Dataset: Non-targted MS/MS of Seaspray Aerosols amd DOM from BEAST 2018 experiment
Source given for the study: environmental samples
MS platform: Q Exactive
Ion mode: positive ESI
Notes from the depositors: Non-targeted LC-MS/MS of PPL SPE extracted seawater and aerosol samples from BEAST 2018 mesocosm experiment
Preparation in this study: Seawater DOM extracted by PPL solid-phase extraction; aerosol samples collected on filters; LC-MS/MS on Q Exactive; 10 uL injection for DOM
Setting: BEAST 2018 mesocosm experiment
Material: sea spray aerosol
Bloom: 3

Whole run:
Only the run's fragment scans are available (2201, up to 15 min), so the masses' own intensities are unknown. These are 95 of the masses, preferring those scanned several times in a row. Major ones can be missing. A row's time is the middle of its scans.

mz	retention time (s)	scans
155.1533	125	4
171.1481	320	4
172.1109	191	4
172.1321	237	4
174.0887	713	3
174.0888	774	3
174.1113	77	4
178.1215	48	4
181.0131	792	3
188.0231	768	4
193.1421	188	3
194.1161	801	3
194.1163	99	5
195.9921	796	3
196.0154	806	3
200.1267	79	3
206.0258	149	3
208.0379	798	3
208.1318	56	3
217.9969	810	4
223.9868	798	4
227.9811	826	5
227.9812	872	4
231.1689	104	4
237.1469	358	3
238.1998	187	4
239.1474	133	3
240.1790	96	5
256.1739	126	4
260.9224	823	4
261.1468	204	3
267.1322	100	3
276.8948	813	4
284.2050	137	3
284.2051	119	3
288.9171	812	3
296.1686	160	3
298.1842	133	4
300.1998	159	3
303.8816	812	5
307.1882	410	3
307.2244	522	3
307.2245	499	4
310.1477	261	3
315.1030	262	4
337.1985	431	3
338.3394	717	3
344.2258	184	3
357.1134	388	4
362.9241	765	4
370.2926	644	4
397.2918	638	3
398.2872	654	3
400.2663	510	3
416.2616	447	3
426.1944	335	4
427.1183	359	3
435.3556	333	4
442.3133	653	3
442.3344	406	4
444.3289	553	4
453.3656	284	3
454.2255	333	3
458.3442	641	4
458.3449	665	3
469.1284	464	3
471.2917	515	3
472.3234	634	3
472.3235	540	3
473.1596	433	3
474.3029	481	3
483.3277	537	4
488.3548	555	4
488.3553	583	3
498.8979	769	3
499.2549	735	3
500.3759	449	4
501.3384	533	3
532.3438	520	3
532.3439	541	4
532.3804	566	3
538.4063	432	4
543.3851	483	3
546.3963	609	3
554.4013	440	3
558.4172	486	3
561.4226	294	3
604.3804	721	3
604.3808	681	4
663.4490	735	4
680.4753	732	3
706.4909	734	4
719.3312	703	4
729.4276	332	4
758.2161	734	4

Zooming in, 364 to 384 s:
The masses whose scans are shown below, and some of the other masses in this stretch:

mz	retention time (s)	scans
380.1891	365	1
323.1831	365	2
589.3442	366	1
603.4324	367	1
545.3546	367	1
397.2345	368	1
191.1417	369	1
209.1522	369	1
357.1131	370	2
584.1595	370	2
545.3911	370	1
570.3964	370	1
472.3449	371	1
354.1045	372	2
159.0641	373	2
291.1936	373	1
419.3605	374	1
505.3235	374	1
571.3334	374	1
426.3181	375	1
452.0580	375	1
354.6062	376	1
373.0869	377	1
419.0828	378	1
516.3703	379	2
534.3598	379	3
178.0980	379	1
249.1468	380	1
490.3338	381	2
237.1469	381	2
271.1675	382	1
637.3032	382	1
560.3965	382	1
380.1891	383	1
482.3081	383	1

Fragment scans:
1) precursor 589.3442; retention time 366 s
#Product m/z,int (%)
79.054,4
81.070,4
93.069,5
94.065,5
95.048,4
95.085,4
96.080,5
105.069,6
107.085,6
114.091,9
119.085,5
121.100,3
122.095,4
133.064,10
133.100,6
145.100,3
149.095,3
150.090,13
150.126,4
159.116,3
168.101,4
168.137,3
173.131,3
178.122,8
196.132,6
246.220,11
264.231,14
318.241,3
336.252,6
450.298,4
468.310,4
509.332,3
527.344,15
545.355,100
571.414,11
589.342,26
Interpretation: Neutral losses: CO2 to 545.355. Best ion formula, uncertain: C32H49N2O8+. Confidence 0.79.

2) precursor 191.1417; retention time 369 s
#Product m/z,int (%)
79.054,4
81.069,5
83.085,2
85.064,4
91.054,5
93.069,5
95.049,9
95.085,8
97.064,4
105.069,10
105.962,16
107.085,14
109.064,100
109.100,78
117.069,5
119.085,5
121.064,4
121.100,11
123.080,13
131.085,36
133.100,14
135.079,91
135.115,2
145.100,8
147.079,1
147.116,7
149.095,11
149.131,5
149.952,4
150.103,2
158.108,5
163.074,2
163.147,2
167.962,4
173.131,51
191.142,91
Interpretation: Ion formula C13H19O+; adduct and structure open. Confidence 1.00.

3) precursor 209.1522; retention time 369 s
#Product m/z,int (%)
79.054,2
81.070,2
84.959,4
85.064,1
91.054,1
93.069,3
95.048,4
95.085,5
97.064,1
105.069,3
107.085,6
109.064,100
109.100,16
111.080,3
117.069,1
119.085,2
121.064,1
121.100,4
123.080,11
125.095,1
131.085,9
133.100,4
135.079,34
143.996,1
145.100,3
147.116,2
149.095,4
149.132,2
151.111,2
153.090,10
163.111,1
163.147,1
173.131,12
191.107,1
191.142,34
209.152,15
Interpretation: Likely formula C13H20O2 ([M+H]+, ion C13H21O2+). Confidence 0.85.

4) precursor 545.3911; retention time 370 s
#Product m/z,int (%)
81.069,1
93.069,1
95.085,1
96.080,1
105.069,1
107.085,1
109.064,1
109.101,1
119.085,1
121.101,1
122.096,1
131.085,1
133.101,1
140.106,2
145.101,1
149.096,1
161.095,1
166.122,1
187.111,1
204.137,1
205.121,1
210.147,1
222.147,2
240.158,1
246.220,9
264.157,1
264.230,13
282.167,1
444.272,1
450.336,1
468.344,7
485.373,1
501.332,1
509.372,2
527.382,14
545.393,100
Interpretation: Ion formula C32H53N2O5+; adduct and structure open. Confidence 0.99.

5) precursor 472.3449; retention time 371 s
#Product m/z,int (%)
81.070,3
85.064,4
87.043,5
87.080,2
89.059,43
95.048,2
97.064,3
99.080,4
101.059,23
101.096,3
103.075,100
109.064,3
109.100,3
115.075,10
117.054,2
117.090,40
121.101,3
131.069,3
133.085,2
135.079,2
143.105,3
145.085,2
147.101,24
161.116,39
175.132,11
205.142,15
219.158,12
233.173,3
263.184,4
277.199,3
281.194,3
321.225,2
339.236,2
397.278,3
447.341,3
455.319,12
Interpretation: Likely formula C22H46O9 ([M+NH4]+, ion C22H50NO9+). Confidence 0.94. Class: Organooxygen compounds.

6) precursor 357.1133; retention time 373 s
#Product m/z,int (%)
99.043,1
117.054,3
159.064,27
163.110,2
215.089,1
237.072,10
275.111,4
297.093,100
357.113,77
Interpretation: Likely formula C14H22O9 ([M+Na]+, ion C14H22NaO9+). Confidence 1.00.
Candidates for C14H22O9 [M+Na]+, with the chance of each:
[2-acetyloxy-3-(2,3-diacetyloxypropoxy)propyl] acetate, CC(=O)OCC(COCC(COC(C)=O)OC(C)=O)OC(C)=O, p=0.43
CC(=O)OCC(COC(C)=O)OCC(COC(C)=O)OC(C)=O, p=0.13
CC(=O)OCC(COC(C)=O)OC(COC(C)=O)COC(C)=O, p=0.09
none of these, p=0.35

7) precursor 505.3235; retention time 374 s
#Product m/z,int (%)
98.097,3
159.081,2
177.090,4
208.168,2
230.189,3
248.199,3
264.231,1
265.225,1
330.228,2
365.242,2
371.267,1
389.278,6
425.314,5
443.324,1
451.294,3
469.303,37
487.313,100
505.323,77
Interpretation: Ion formula C28H45N2O6+; adduct and structure open. Confidence 0.97.

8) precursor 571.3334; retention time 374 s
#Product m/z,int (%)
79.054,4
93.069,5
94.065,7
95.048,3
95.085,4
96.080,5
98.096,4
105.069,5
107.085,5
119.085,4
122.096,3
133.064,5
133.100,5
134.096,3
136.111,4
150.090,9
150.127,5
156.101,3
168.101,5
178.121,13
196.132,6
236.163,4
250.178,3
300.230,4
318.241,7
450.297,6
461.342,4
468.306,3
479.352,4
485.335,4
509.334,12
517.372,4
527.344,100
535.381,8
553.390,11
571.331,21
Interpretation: Neutral losses: CO2 to 527.344. Likely formula C32H46N2O7 ([M+H]+, ion C32H47N2O7+). Confidence 0.89.

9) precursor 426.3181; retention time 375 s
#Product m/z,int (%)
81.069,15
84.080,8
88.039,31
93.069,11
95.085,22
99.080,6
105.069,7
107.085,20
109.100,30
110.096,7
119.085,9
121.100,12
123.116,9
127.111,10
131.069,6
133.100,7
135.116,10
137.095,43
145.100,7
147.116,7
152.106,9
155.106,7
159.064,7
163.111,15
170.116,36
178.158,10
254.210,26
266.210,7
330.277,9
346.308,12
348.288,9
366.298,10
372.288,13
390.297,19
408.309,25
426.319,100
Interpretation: Ion formula C24H44NO5+; adduct and structure open. Confidence 1.00.

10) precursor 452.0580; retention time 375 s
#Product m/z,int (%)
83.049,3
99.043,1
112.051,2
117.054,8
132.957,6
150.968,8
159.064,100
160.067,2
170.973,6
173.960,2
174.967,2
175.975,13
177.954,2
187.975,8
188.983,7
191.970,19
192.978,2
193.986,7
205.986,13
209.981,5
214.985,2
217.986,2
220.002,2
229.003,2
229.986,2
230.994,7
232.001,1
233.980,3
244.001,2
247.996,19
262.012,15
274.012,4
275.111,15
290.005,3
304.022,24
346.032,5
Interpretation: Fragments with one fitting formula: 159.064 C7H11O4+, 117.054 C5H9O3+.

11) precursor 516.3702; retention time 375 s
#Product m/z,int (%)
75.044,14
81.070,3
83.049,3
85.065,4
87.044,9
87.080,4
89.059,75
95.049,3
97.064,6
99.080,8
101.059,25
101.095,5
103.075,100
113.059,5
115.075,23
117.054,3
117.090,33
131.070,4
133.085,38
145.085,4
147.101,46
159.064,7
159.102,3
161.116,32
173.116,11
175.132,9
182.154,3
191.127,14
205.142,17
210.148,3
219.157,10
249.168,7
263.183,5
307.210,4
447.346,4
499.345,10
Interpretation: Likely formula C24H50O10 ([M+NH4]+, ion C24H54NO10+). Confidence 0.99. Class: Organooxygen compounds.

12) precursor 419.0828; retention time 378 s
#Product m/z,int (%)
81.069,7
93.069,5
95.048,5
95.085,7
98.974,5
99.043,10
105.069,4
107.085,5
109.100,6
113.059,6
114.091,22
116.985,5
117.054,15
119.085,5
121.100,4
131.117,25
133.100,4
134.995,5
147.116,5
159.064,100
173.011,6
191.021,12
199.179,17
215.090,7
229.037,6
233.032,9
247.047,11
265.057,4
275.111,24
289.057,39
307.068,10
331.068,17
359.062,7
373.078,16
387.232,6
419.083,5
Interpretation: Neutral losses: CH2O2 to 373.078. Fragments with one fitting formula: 159.064 C7H11O4+, 131.117 C6H15N2O+, 117.054 C5H9O3+, 114.091 C6H12NO+, 99.043 C5H7O2+. Formula candidates: C16H20ClN2O9+, score 0.48; C17H20KN2O8+, score 0.30.

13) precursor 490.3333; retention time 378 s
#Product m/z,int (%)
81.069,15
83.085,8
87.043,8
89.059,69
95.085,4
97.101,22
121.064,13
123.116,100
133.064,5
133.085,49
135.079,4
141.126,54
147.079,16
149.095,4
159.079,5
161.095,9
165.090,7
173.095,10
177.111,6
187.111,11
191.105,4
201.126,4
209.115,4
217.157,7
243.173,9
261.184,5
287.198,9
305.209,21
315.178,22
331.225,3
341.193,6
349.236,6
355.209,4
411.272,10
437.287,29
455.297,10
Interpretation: Likely formula C25H44O8 ([M+NH4]+, ion C25H48NO8+). Confidence 0.99.

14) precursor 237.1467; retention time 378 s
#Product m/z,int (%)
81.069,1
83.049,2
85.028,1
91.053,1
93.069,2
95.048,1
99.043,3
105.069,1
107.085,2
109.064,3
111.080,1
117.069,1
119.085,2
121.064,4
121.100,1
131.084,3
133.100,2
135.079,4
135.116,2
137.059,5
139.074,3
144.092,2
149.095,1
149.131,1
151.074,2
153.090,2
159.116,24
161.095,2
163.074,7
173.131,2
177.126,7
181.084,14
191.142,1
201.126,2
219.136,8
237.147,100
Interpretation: Ion formula C14H21O3+; adduct and structure open. Confidence 1.00.

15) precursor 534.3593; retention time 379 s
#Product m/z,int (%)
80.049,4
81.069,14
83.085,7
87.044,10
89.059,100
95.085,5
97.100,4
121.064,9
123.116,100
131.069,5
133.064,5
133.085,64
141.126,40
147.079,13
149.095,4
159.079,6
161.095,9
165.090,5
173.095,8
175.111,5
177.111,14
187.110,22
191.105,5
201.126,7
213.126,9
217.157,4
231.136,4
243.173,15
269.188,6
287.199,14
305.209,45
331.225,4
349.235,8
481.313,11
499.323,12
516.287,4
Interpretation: Likely formula C27H48O9 ([M+NH4]+, ion C27H52NO9+). Confidence 0.97.

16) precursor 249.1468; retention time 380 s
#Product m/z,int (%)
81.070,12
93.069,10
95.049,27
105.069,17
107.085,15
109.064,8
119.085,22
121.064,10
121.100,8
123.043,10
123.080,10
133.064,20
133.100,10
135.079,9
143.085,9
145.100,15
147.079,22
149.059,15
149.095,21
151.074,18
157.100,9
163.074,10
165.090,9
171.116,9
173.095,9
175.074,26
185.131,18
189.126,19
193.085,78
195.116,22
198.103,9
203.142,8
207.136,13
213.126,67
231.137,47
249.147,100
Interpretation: Likely formula C15H20O3 ([M+H]+, ion C15H21O3+). Confidence 0.88.

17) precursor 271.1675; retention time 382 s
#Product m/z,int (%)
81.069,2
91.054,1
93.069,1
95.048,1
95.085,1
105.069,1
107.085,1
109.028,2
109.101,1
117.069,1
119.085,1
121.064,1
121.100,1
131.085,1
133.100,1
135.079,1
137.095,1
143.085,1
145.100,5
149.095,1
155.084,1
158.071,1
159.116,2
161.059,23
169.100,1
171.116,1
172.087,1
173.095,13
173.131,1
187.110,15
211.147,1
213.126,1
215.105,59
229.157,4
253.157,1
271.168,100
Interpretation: Ion formula C18H23O2+; adduct and structure open. Confidence 1.00.

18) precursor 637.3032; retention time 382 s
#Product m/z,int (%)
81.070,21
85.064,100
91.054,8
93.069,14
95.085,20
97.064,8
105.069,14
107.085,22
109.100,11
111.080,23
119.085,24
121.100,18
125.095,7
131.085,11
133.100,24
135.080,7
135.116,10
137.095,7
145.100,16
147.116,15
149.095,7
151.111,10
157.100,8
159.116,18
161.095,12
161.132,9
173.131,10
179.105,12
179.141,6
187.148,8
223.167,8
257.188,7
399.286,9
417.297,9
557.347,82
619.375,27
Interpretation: Neutral losses: SO3 to 557.347. Fragments with one fitting formula: 133.100 C10H13+, 119.085 C9H11+, 111.080 C7H11O+, 107.085 C8H11+, 85.064 C5H9O+. Formula candidates: C30H53O10S2+, score 0.46.

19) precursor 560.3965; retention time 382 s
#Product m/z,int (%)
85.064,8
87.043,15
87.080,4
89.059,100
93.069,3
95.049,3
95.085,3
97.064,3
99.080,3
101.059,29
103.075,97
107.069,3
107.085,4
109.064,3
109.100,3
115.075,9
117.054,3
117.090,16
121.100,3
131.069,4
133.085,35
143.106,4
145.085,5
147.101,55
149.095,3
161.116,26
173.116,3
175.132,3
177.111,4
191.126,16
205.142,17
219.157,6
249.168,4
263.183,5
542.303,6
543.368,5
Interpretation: Likely formula C26H54O11 ([M+NH4]+, ion C26H58NO11+). Confidence 0.96. Class: Organooxygen compounds.

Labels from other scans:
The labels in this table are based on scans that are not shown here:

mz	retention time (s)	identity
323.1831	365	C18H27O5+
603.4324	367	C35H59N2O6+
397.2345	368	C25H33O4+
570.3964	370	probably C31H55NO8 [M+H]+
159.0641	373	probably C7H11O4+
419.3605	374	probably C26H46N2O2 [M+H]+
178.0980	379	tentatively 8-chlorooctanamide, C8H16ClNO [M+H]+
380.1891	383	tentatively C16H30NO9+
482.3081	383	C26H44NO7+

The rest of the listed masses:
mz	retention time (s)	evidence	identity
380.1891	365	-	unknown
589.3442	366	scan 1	tentatively C32H49N2O8+
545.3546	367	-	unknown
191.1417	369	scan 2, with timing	probably [M+H-H2O]+ of the molecule that gives 209.1522 (C13H20O2)
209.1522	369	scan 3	probably C13H20O2 [M+H]+
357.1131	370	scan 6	probably C14H22O9 [M+Na]+
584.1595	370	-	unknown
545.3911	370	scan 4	C32H53N2O5+
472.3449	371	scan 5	probably C22H46O9 [M+NH4]+
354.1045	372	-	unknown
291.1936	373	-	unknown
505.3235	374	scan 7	C28H45N2O6+
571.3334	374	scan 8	probably C32H46N2O7 [M+H]+
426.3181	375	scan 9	C24H44NO5+
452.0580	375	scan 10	unknown
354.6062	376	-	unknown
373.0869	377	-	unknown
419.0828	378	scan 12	unknown
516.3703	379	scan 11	probably C24H50O10 [M+NH4]+
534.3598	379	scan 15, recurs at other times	probably C27H48O9 [M+NH4]+ (perhaps background, or a peak's tail)
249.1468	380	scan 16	probably C15H20O3 [M+H]+
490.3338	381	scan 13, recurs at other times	probably C25H44O8 [M+NH4]+ (perhaps background, or a peak's tail)
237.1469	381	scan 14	C14H21O3+
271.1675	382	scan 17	C18H23O2+
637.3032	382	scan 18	unknown
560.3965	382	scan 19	probably C26H54O11 [M+NH4]+

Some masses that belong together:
- At 369 s, 2 masses probably come from one molecule, C13H20O2: 209.1522 [M+H]+ and 191.1417 [M+H-H2O]+.